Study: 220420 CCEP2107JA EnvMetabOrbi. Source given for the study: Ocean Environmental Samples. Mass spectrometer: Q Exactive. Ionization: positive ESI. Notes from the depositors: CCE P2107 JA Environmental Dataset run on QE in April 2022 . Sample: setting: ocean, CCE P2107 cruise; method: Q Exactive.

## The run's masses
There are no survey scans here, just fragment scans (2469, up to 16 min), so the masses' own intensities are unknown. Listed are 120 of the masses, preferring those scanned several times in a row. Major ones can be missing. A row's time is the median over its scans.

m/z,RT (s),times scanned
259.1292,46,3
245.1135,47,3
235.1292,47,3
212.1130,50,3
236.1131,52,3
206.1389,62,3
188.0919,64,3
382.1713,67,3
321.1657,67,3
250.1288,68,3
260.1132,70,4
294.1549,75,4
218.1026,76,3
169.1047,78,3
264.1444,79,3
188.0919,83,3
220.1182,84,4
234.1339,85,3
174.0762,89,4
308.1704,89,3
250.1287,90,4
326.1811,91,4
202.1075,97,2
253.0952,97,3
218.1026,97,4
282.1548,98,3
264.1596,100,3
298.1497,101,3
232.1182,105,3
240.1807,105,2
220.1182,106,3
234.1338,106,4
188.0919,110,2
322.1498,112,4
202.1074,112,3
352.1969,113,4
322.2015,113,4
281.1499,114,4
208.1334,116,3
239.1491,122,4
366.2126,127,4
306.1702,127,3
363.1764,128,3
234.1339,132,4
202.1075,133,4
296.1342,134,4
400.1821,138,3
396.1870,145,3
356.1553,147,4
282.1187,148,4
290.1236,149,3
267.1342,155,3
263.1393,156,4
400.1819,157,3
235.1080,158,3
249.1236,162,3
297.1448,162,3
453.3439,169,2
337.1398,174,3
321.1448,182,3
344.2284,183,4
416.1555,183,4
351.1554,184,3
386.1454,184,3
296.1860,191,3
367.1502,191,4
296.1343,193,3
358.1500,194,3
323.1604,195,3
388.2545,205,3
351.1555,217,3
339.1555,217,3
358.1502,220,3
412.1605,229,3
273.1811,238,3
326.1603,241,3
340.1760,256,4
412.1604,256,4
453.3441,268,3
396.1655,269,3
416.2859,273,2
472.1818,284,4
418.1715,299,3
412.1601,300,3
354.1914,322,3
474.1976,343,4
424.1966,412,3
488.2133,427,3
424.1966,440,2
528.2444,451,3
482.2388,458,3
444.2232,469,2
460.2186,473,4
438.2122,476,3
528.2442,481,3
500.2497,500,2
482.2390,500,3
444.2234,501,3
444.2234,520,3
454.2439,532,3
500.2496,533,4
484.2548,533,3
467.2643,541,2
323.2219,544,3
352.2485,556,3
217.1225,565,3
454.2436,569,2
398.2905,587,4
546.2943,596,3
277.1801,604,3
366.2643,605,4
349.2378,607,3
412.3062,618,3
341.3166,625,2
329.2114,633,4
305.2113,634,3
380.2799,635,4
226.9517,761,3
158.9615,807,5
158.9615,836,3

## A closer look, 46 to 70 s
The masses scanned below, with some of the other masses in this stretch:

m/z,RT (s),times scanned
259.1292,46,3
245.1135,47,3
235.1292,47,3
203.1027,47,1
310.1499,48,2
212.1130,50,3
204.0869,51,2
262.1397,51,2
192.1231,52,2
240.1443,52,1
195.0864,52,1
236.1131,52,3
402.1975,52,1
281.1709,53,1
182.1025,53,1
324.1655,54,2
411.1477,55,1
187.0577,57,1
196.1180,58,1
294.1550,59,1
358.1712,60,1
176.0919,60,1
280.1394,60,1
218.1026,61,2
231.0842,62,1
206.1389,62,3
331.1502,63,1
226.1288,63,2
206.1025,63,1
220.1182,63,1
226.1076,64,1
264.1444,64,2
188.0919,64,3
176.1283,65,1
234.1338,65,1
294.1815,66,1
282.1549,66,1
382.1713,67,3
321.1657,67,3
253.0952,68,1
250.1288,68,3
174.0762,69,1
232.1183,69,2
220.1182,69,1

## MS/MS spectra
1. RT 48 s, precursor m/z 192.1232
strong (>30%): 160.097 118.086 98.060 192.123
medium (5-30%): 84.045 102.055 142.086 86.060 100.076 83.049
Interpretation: The ion is C8H18NO4+. Likely class: Organooxygen compounds.
Fragment ions: m/z 83.049 C5H7O+; m/z 84.045 C4H6NO+; m/z 86.060 C4H8NO+ loss of C4H10O3; m/z 98.060 C5H8NO+; m/z 100.076 C5H10NO+ loss of C3H8O3; m/z 102.055 C4H8NO2+ loss of C4H10O2; m/z 118.086 C5H12NO2+ loss of C3H6O2; m/z 142.086 C7H12NO2+; m/z 160.097 C7H14NO3+ loss of CH4O; m/z 192.123 C8H18NO4+ (precursor)

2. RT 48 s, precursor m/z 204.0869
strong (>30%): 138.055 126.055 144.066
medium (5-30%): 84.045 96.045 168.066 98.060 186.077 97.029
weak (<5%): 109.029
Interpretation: The ion is C8H14NO5+. Likely class: Organooxygen compounds. May be an in-source fragment.
Fragment ions: m/z 84.045 C4H6NO+ loss of C4H8O4; m/z 96.045 C5H6NO+ loss of C3H8O4; m/z 97.029 C5H5O2+ loss of C3H9NO3; m/z 98.060 C5H8NO+ loss of C3H6O4; m/z 109.029 C6H5O2+; m/z 126.055 C6H8NO2+ loss of C2H6O3; m/z 138.055 C7H8NO2+; m/z 144.066 C6H10NO3+ loss of C2H4O2; m/z 168.066 C8H10NO3+ loss of 2 H2O; m/z 186.077 C8H12NO4+ loss of H2O

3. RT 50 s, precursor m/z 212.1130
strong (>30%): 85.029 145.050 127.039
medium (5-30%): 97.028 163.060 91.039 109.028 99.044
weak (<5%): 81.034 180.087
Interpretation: Tentatively Methyl beta-galactoside, COC1OC(CO)C(O)C(O)C1O or a related isomer (C7H14O6, [M+NH4]+). Likely class: Organooxygen compounds.
Fragment ions: m/z 85.029 C4H5O2+; m/z 91.039 C3H7O3+ loss of C4H11NO3; m/z 97.028 C5H5O2+; m/z 99.044 C5H7O2+; m/z 109.028 C6H5O2+; m/z 127.039 C6H7O3+; m/z 145.050 C6H9O4+; m/z 163.060 C6H11O5+

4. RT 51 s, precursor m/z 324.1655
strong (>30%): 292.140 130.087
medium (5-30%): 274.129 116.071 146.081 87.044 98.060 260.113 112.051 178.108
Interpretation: The ion is C13H26NO8+. Likely class: Organooxygen compounds.
Fragment ions: m/z 87.044 C4H7O2+; m/z 98.060 C5H8NO+; m/z 116.071 C5H10NO2+; m/z 130.087 C6H12NO2+ loss of C7H14O6; m/z 146.081 C6H12NO3+ loss of C7H14O5; m/z 178.108 C7H16NO4+ loss of C6H10O4; m/z 260.113 C11H18NO6+; m/z 274.129 C12H20NO6+; m/z 292.140 C12H22NO7+ loss of CH4O

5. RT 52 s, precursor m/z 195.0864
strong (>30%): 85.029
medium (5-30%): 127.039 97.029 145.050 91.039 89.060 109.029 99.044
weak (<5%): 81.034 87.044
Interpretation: Elutes with scan 3, and the two masses fit one molecule, C7H14O6, as [M+NH4]+ there and [M+H]+ here. So this ion is probably C7H15O6+.
Fragment ions: m/z 81.034 C5H5O+; m/z 85.029 C4H5O2+; m/z 89.060 C4H9O2+ loss of C3H6O4; m/z 91.039 C3H7O3+ loss of C4H8O3; m/z 97.029 C5H5O2+; m/z 99.044 C5H7O2+; m/z 109.029 C6H5O2+; m/z 127.039 C6H7O3+; m/z 145.050 C6H9O4+
Ranked candidates for C7H14O6 [M+H]+: 0.43 Methyl beta-galactoside, COC1OC(CO)C(O)C(O)C1O; 0.04 2-(hydroxymethyl)-5-methoxyoxane-3,4,5-triol, COC1(O)COC(CO)C(O)C1O; 0.53 other

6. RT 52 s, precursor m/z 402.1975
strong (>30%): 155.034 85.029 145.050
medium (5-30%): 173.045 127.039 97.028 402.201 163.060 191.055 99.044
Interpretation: Best ion formula, uncertain: C15H32NO11+.
Fragment ions: m/z 85.029 C4H5O2+; m/z 97.028 C5H5O2+; m/z 99.044 C5H7O2+; m/z 127.039 C6H7O3+; m/z 145.050 C6H9O4+; m/z 155.034 C7H7O4+; m/z 163.060 C6H11O5+; m/z 173.045 C7H9O5+; m/z 191.055 C7H11O6+; m/z 402.201 C15H32NO11+ (precursor)

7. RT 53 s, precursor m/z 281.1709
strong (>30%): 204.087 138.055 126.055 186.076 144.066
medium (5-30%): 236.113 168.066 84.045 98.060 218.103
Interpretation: Likely formula C11H21NO6 ([M+NH4]+, ion C11H25N2O6+). Likely class: Organooxygen compounds.
Fragment ions: m/z 84.045 C4H6NO+; m/z 98.060 C5H8NO+; m/z 126.055 C6H8NO2+; m/z 138.055 C7H8NO2+; m/z 144.066 C6H10NO3+; m/z 168.066 C8H10NO3+; m/z 186.076 C8H12NO4+; m/z 204.087 C8H14NO5+; m/z 218.103 C9H16NO5+; m/z 236.113 C9H18NO6+ loss of C2H7N
Ranked candidates for C11H21NO6 [M+NH4]+: 0.41 CC(=O)NC1C(OC(C)C)OC(CO)C(O)C1O; 0.26 CCCOC1OC(CO)C(O)C(O)C1NC(C)=O; 0.33 other

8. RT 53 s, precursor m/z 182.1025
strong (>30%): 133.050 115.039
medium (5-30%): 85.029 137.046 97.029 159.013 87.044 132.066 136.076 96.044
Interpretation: Likely formula C6H12O5 ([M+NH4]+, ion C6H16NO5+).
Fragment ions: m/z 85.029 C4H5O2+; m/z 87.044 C4H7O2+; m/z 97.029 C5H5O2+; m/z 115.039 C5H7O3+; m/z 133.050 C5H9O4+

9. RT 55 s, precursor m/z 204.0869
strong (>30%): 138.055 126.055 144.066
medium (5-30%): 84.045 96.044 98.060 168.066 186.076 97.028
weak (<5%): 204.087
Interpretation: The ion is C8H14NO5+. Likely class: Organooxygen compounds. May be an in-source fragment.
Fragment ions: m/z 84.045 C4H6NO+ loss of C4H8O4; m/z 96.044 C5H6NO+ loss of C3H8O4; m/z 97.028 C5H5O2+ loss of C3H9NO3; m/z 98.060 C5H8NO+ loss of C3H6O4; m/z 126.055 C6H8NO2+ loss of C2H6O3; m/z 138.055 C7H8NO2+; m/z 144.066 C6H10NO3+ loss of C2H4O2; m/z 168.066 C8H10NO3+ loss of 2 H2O; m/z 186.076 C8H12NO4+ loss of H2O; m/z 204.087 C8H14NO5+ (precursor)

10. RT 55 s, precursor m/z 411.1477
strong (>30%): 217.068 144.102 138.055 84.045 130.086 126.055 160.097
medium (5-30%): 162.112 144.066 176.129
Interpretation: Small ions: 162.112 C7H16NO3+, 160.097 C7H14NO3+, 144.102 C7H14NO2+, 144.066 C6H10NO3+, 138.055 C7H8NO2+, 130.086 C6H12NO2+, 126.055 C6H8NO2+, 84.045 C4H6NO+. Commonly read as 84.045 (glutamate or glutamine fragment), though other structures fit. No confident formula. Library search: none.

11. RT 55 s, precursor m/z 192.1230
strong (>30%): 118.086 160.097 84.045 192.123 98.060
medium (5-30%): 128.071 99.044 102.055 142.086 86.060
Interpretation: The ion is C8H18NO4+. Likely class: Organooxygen compounds.
Fragment ions: m/z 84.045 C4H6NO+; m/z 86.060 C4H8NO+ loss of C4H10O3; m/z 98.060 C5H8NO+; m/z 99.044 C5H7O2+; m/z 102.055 C4H8NO2+ loss of C4H10O2; m/z 118.086 C5H12NO2+ loss of C3H6O2; m/z 128.071 C6H10NO2+; m/z 142.086 C7H12NO2+; m/z 160.097 C7H14NO3+ loss of CH4O; m/z 192.123 C8H18NO4+ (precursor)

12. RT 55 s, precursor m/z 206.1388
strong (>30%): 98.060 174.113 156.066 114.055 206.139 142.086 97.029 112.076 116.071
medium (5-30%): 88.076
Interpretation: The ion is C9H20NO4+.
Fragment ions: m/z 88.076 C4H10NO+ loss of C5H10O3; m/z 97.029 C5H5O2+; m/z 98.060 C5H8NO+; m/z 112.076 C6H10NO+; m/z 116.071 C5H10NO2+ loss of C4H10O2; m/z 142.086 C7H12NO2+; m/z 174.113 C8H16NO3+ loss of CH4O; m/z 206.139 C9H20NO4+ (precursor)

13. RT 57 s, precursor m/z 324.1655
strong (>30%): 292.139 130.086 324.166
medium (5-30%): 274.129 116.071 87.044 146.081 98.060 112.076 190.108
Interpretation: The ion is C13H26NO8+. Likely class: Organooxygen compounds.
Fragment ions: m/z 87.044 C4H7O2+; m/z 98.060 C5H8NO+; m/z 112.076 C6H10NO+; m/z 116.071 C5H10NO2+; m/z 130.086 C6H12NO2+ loss of C7H14O6; m/z 146.081 C6H12NO3+ loss of C7H14O5; m/z 190.108 C8H16NO4+ loss of C5H10O4; m/z 274.129 C12H20NO6+; m/z 292.139 C12H22NO7+ loss of CH4O; m/z 324.166 C13H26NO8+ (precursor)

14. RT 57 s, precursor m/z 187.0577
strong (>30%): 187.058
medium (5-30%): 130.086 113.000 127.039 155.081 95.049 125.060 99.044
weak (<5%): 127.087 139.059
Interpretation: Elutes with scan 8, and together they fit one molecule, C6H12O5, as [M+NH4]+ there and [M+Na]+ here. So this ion is probably C6H12NaO5+.

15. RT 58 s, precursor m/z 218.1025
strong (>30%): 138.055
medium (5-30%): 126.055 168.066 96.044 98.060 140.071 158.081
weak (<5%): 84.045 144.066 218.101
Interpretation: The ion is C9H16NO5+. Likely class: Organooxygen compounds. May be an in-source fragment.
Fragment ions: m/z 96.044 C5H6NO+ loss of C4H10O4; m/z 98.060 C5H8NO+ loss of C4H8O4; m/z 126.055 C6H8NO2+ loss of C3H8O3; m/z 138.055 C7H8NO2+; m/z 140.071 C7H10NO2+ loss of C2H6O3; m/z 158.081 C7H12NO3+ loss of C2H4O2; m/z 168.066 C8H10NO3+; m/z 218.101 C9H16NO5+ (precursor)

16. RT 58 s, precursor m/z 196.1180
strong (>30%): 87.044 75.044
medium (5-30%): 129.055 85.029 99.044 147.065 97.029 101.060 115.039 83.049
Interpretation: The ion is C7H18NO5+. Likely class: Organooxygen compounds.
Fragment ions: m/z 75.044 C3H7O2+ loss of C4H11NO3; m/z 83.049 C5H7O+; m/z 85.029 C4H5O2+; m/z 87.044 C4H7O2+; m/z 97.029 C5H5O2+; m/z 99.044 C5H7O2+; m/z 101.060 C5H9O2+; m/z 115.039 C5H7O3+; m/z 129.055 C6H9O3+; m/z 147.065 C6H11O4+

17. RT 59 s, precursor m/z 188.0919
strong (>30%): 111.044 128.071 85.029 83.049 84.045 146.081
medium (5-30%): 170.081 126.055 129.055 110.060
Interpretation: The ion is C8H14NO4+. Likely class: Organooxygen compounds.
Fragment ions: m/z 83.049 C5H7O+ loss of C3H7NO3; m/z 84.045 C4H6NO+ loss of C4H8O3; m/z 85.029 C4H5O2+ loss of C4H9NO2; m/z 110.060 C6H8NO+ loss of C2H6O3; m/z 111.044 C6H7O2+ loss of C2H7NO2; m/z 126.055 C6H8NO2+ loss of C2H6O2; m/z 128.071 C6H10NO2+ loss of C2H4O2; m/z 129.055 C6H9O3+ loss of C2H5NO; m/z 146.081 C6H12NO3+ loss of C2H2O; m/z 170.081 C8H12NO3+ loss of H2O

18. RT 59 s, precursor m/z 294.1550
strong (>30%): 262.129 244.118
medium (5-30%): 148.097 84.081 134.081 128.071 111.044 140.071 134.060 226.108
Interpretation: Likely formula C12H23NO7 ([M+H]+, ion C12H24NO7+).
Fragment ions: m/z 84.081 C5H10N+; m/z 111.044 C6H7O2+; m/z 128.071 C6H10NO2+ loss of C6H14O5; m/z 134.060 C8H8NO+; m/z 134.081 C5H12NO3+ loss of C7H12O4; m/z 140.071 C7H10NO2+; m/z 148.097 C6H14NO3+ loss of C6H10O4; m/z 226.108 C11H16NO4+; m/z 244.118 C11H18NO5+; m/z 262.129 C11H20NO6+ loss of CH4O

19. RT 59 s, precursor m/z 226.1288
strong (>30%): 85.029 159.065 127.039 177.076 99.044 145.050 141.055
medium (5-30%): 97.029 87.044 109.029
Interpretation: Likely formula C8H16O6 ([M+NH4]+, ion C8H20NO6+). Likely class: Organooxygen compounds.
Fragment ions: m/z 85.029 C4H5O2+; m/z 87.044 C4H7O2+; m/z 97.029 C5H5O2+; m/z 99.044 C5H7O2+; m/z 109.029 C6H5O2+; m/z 127.039 C6H7O3+; m/z 141.055 C7H9O3+; m/z 145.050 C6H9O4+; m/z 159.065 C7H11O4+; m/z 177.076 C7H13O5+

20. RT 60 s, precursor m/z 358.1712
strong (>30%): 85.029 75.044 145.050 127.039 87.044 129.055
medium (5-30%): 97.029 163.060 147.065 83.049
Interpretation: Likely formula C13H24O10 ([M+NH4]+, ion C13H28NO10+). Likely class: Organooxygen compounds.
Fragment ions: m/z 75.044 C3H7O2+; m/z 83.049 C5H7O+; m/z 85.029 C4H5O2+; m/z 87.044 C4H7O2+; m/z 97.029 C5H5O2+; m/z 127.039 C6H7O3+; m/z 129.055 C6H9O3+; m/z 145.050 C6H9O4+; m/z 147.065 C6H11O4+; m/z 163.060 C6H11O5+ loss of C7H17NO5

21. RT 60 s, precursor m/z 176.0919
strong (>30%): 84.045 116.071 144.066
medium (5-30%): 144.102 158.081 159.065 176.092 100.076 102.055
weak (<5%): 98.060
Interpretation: Tentatively dimethyl 2-aminopentanedioate, COC(=O)CCC(N)C(=O)OC (C7H13NO4, [M+H]+). Likely class: Carboxylic acids and derivatives.
Fragment ions: m/z 84.045 C4H6NO+ loss of C3H8O3; m/z 98.060 C5H8NO+ loss of C2H6O3; m/z 100.076 C5H10NO+ loss of C2H4O3; m/z 102.055 C4H8NO2+ loss of C3H6O2; m/z 116.071 C5H10NO2+ loss of C2H4O2; m/z 144.066 C6H10NO3+ loss of CH4O; m/z 158.081 C7H12NO3+ loss of H2O; m/z 159.065 C7H11O4+ loss of NH3; m/z 176.092 C7H14NO4+ (precursor)
Ranked candidates for C7H13NO4 [M+H]+: 0.69 dimethyl 2-aminopentanedioate, COC(=O)CCC(N)C(=O)OC; 0.31 other

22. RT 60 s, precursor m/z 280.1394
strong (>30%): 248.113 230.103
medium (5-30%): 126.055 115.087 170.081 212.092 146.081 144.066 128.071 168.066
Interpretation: Likely formula C11H21NO7 ([M+H]+, ion C11H22NO7+). Likely class: Organooxygen compounds.
Fragment ions: m/z 126.055 C6H8NO2+; m/z 128.071 C6H10NO2+ loss of C5H12O5; m/z 144.066 C6H10NO3+ loss of C5H12O4; m/z 146.081 C6H12NO3+ loss of C5H10O4; m/z 168.066 C8H10NO3+; m/z 170.081 C8H12NO3+; m/z 212.092 C10H14NO4+; m/z 230.103 C10H16NO5+; m/z 248.113 C10H18NO6+ loss of CH4O

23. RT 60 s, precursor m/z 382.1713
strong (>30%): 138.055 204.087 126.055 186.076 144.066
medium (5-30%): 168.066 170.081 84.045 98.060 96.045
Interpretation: Likely formula C15H27NO10 ([M+H]+, ion C15H28NO10+). Likely class: Organooxygen compounds.
Fragment ions: m/z 84.045 C4H6NO+; m/z 96.045 C5H6NO+; m/z 98.060 C5H8NO+; m/z 126.055 C6H8NO2+; m/z 138.055 C7H8NO2+; m/z 144.066 C6H10NO3+; m/z 168.066 C8H10NO3+; m/z 170.081 C8H12NO3+; m/z 186.076 C8H12NO4+ loss of C7H16O6; m/z 204.087 C8H14NO5+ loss of C7H14O5

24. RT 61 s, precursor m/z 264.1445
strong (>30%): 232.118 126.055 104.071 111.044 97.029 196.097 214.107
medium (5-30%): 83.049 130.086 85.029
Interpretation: The ion is C11H22NO6+. Likely class: Organooxygen compounds.
Fragment ions: m/z 83.049 C5H7O+ loss of C6H15NO5; m/z 85.029 C4H5O2+ loss of C7H17NO4; m/z 97.029 C5H5O2+; m/z 104.071 C4H10NO2+ loss of C7H12O4; m/z 111.044 C6H7O2+; m/z 126.055 C6H8NO2+; m/z 130.086 C6H12NO2+ loss of C5H10O4; m/z 196.097 C10H14NO3+; m/z 214.107 C10H16NO4+; m/z 232.118 C10H18NO5+ loss of CH4O

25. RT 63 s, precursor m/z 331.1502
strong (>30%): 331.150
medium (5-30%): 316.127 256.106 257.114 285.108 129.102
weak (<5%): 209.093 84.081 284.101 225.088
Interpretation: Likely formula C14H22N2O7 ([M+H]+, ion C14H23N2O7+). Likely class: Carboxylic acids and derivatives.
Fragment ions: m/z 84.081 C5H10N+; m/z 129.102 C6H13N2O+; m/z 209.093 C10H13N2O3+ loss of C4H10O4; m/z 225.088 C10H13N2O4+ loss of C4H10O3; m/z 256.106 C11H16N2O5+•; m/z 257.114 C11H17N2O5+ loss of C3H6O2; m/z 285.108 C12H17N2O6+ loss of C2H6O; m/z 316.127 C13H20N2O7+•; m/z 331.150 C14H23N2O7+ (precursor)

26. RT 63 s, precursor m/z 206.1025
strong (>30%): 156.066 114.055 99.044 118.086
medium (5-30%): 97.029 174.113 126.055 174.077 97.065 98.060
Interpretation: The ion is C8H16NO5+.
Fragment ions: m/z 97.029 C5H5O2+; m/z 97.065 C6H9O+ loss of C2H7NO4; m/z 98.060 C5H8NO+ loss of C3H8O4; m/z 99.044 C5H7O2+ loss of C3H9NO3; m/z 114.055 C5H8NO2+ loss of C3H8O3; m/z 118.086 C5H12NO2+ loss of C3H4O3; m/z 126.055 C6H8NO2+; m/z 156.066 C7H10NO3+; m/z 174.077 C7H12NO4+ loss of CH4O

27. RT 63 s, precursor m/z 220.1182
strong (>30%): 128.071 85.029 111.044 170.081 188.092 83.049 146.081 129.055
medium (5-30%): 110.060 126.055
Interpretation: Likely formula C9H17NO5 ([M+H]+, ion C9H18NO5+). Likely class: Organooxygen compounds.
Fragment ions: m/z 83.049 C5H7O+ loss of C4H11NO4; m/z 85.029 C4H5O2+ loss of C5H13NO3; m/z 110.060 C6H8NO+; m/z 111.044 C6H7O2+; m/z 126.055 C6H8NO2+; m/z 128.071 C6H10NO2+ loss of C3H8O3; m/z 129.055 C6H9O3+ loss of C3H9NO2; m/z 146.081 C6H12NO3+ loss of C3H6O2; m/z 170.081 C8H12NO3+; m/z 188.092 C8H14NO4+ loss of CH4O

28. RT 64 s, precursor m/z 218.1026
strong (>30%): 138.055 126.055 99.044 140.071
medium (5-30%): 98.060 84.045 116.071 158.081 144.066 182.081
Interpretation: The ion is C9H16NO5+. May be an in-source fragment.
Fragment ions: m/z 84.045 C4H6NO+ loss of C5H10O4; m/z 98.060 C5H8NO+ loss of C4H8O4; m/z 99.044 C5H7O2+ loss of C4H9NO3; m/z 116.071 C5H10NO2+ loss of C4H6O3; m/z 126.055 C6H8NO2+ loss of C3H8O3; m/z 138.055 C7H8NO2+; m/z 140.071 C7H10NO2+ loss of C2H6O3; m/z 144.066 C6H10NO3+ loss of C3H6O2; m/z 158.081 C7H12NO3+ loss of C2H4O2; m/z 182.081 C9H12NO3+ loss of 2 H2O

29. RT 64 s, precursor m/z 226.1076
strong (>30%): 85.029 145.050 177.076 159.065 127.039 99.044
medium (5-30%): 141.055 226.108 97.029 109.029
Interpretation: Small ions: 159.065 C7H11O4+, 145.050 C6H9O4+, 141.055 C7H9O3+, 127.039 C6H7O3+, 109.029 C6H5O2+, 99.044 C5H7O2+, 97.029 C5H5O2+, 85.029 C4H5O2+. No confident formula. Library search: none.

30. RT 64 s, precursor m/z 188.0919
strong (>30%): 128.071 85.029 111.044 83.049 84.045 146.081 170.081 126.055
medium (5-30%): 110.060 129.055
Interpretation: The ion is C8H14NO4+. Likely class: Organooxygen compounds. May be an in-source fragment.
Fragment ions: m/z 83.049 C5H7O+ loss of C3H7NO3; m/z 84.045 C4H6NO+ loss of C4H8O3; m/z 85.029 C4H5O2+ loss of C4H9NO2; m/z 110.060 C6H8NO+ loss of C2H6O3; m/z 111.044 C6H7O2+ loss of C2H7NO2; m/z 126.055 C6H8NO2+ loss of C2H6O2; m/z 128.071 C6H10NO2+ loss of C2H4O2; m/z 129.055 C6H9O3+ loss of C2H5NO; m/z 146.081 C6H12NO3+ loss of C2H2O; m/z 170.081 C8H12NO3+ loss of H2O

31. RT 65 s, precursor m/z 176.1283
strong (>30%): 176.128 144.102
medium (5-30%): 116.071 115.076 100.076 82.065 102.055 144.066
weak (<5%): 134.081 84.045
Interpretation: Likely formula C8H17NO3 ([M+H]+, ion C8H18NO3+).
Fragment ions: m/z 82.065 C5H8N+; m/z 84.045 C4H6NO+; m/z 100.076 C5H10NO+ loss of C3H8O2; m/z 102.055 C4H8NO2+ loss of C4H10O; m/z 115.076 C6H11O2+ loss of C2H7NO; m/z 116.071 C5H10NO2+ loss of C3H8O; m/z 134.081 C5H12NO3+ loss of C3H6; m/z 144.102 C7H14NO2+ loss of CH4O; m/z 176.128 C8H18NO3+ (precursor)

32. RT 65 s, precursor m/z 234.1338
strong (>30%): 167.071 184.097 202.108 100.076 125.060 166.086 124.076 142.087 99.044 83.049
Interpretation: Likely formula C10H19NO5 ([M+H]+, ion C10H20NO5+). Likely class: Organooxygen compounds.
Fragment ions: m/z 83.049 C5H7O+ loss of C5H13NO4; m/z 99.044 C5H7O2+ loss of C5H13NO3; m/z 100.076 C5H10NO+ loss of C5H10O4; m/z 124.076 C7H10NO+; m/z 125.060 C7H9O2+; m/z 142.087 C7H12NO2+ loss of C3H8O3; m/z 166.086 C9H12NO2+; m/z 167.071 C9H11O3+; m/z 184.097 C9H14NO3+; m/z 202.108 C9H16NO4+ loss of CH4O

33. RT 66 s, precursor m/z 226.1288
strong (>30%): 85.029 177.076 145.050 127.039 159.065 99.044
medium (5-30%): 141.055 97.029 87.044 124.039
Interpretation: Likely formula C8H16O6 ([M+NH4]+, ion C8H20NO6+). Likely class: Organooxygen compounds.
Fragment ions: m/z 85.029 C4H5O2+; m/z 87.044 C4H7O2+; m/z 97.029 C5H5O2+; m/z 99.044 C5H7O2+; m/z 127.039 C6H7O3+; m/z 141.055 C7H9O3+; m/z 145.050 C6H9O4+; m/z 159.065 C7H11O4+; m/z 177.076 C7H13O5+

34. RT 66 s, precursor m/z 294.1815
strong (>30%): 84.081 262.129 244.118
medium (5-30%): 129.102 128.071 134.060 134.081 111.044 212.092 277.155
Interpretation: Precursor loses NH3 to 277.155. Small ions: 134.081 C5H12NO3+, 129.102 C6H13N2O+, 128.071 C6H10NO2+, 111.044 C6H7O2+, 84.081 C5H10N+. Commonly read as 84.081 (lysine or pipecolate immonium), though other structures fit. No confident formula. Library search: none.

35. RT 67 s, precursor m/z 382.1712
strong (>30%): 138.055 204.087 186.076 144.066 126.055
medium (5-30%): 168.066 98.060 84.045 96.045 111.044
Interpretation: Likely formula C15H27NO10 ([M+H]+, ion C15H28NO10+). Likely class: Organooxygen compounds.
Fragment ions: m/z 84.045 C4H6NO+; m/z 96.045 C5H6NO+; m/z 98.060 C5H8NO+; m/z 111.044 C6H7O2+; m/z 126.055 C6H8NO2+; m/z 138.055 C7H8NO2+; m/z 144.066 C6H10NO3+; m/z 168.066 C8H10NO3+; m/z 186.076 C8H12NO4+ loss of C7H16O6; m/z 204.087 C8H14NO5+ loss of C7H14O5

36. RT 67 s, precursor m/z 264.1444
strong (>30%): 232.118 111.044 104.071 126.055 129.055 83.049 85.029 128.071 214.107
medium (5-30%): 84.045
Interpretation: The ion is C11H22NO6+. Likely class: Organooxygen compounds.
Fragment ions: m/z 83.049 C5H7O+ loss of C6H15NO5; m/z 84.045 C4H6NO+ loss of C7H16O5; m/z 85.029 C4H5O2+ loss of C7H17NO4; m/z 104.071 C4H10NO2+ loss of C7H12O4; m/z 111.044 C6H7O2+; m/z 126.055 C6H8NO2+; m/z 128.071 C6H10NO2+ loss of C5H12O4; m/z 129.055 C6H9O3+ loss of C5H13NO3; m/z 214.107 C10H16NO4+; m/z 232.118 C10H18NO5+ loss of CH4O

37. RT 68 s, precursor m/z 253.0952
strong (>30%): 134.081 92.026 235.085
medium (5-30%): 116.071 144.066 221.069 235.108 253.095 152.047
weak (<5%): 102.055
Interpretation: Precursor loses H2O to 235.085. Small ions: 144.066 C6H10NO3+, 134.081 C5H12NO3+, 116.071 C5H10NO2+. Tentative formulas, best first: C9H18ClN2O4+, score 0.16. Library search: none.

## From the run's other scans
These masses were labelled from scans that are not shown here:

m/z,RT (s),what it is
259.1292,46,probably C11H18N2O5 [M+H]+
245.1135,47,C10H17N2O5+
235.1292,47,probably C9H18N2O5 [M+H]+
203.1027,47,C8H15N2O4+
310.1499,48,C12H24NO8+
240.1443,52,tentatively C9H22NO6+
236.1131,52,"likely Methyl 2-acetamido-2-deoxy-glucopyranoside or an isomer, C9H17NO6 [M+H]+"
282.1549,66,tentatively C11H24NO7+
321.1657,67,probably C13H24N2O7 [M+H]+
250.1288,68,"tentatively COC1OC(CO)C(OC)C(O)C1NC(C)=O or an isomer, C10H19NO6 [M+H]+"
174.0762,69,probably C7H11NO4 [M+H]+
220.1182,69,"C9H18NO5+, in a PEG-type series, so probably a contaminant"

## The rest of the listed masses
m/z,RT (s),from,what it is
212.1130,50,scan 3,"tentatively Methyl beta-galactoside or an isomer, C7H14O6 [M+NH4]+"
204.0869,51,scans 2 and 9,C8H14NO5+
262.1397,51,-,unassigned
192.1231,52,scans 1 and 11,C8H18NO4+
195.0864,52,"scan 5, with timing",probably [M+H]+ of the molecule that gives 212.1130 (tentatively Methyl beta-galactoside or an isomer)
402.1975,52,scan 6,tentatively C15H32NO11+
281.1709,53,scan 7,probably C11H21NO6 [M+NH4]+
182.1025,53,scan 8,probably C6H12O5 [M+NH4]+
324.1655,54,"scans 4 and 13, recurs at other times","C13H26NO8+ (perhaps background, or a peak's tail)"
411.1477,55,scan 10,unassigned
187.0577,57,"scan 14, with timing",probably [M+Na]+ of the molecule that gives 182.1025 (C6H12O5)
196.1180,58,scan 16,C7H18NO5+
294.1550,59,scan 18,probably C12H23NO7 [M+H]+
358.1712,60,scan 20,probably C13H24O10 [M+NH4]+
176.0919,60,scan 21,"tentatively dimethyl 2-aminopentanedioate, C7H13NO4 [M+H]+, though it lies in a PEG-type series"
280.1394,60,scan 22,probably C11H21NO7 [M+H]+
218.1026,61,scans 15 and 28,C9H16NO5+
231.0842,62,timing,probably [M+Na]+ of the molecule that gives 226.1288 (C8H16O6)
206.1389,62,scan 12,C9H20NO4+
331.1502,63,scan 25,probably C14H22N2O7 [M+H]+
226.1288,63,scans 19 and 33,probably C8H16O6 [M+NH4]+
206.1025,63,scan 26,C8H16NO5+
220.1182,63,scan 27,"probably C9H17NO5 [M+H]+, in a PEG-type series, so probably a contaminant"
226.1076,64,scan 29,unassigned
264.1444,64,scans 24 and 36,"C11H22NO6+, in a PEG-type series, so probably a contaminant"
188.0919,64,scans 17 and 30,C8H14NO4+
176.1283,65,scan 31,probably C8H17NO3 [M+H]+
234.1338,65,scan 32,probably C10H19NO5 [M+H]+
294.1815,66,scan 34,unassigned
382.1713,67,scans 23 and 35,probably C15H27NO10 [M+H]+
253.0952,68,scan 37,unassigned
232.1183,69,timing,probably [M+H-H2O]+ of the molecule that gives 250.1288 (tentatively COC1OC(CO)C(OC)C(O)C1NC(C)=O or an isomer)

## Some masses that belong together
- At 50 s, 2 masses probably come from one molecule, tentatively Methyl beta-galactoside or an isomer (C7H14O6): 212.1130 [M+NH4]+ and 195.0864 [M+H]+.
- At 53 s, 2 masses probably come from one molecule, C6H12O5: 182.1025 [M+NH4]+ and 187.0577 [M+Na]+.
- At 63 s, 2 masses probably come from one molecule, C8H16O6: 226.1288 [M+NH4]+ and 231.0842 [M+Na]+.
- At 68 s, 2 masses probably come from one molecule, tentatively COC1OC(CO)C(OC)C(O)C1NC(C)=O or an isomer (C10H19NO6): 250.1288 [M+H]+ and 232.1183 [M+H-H2O]+.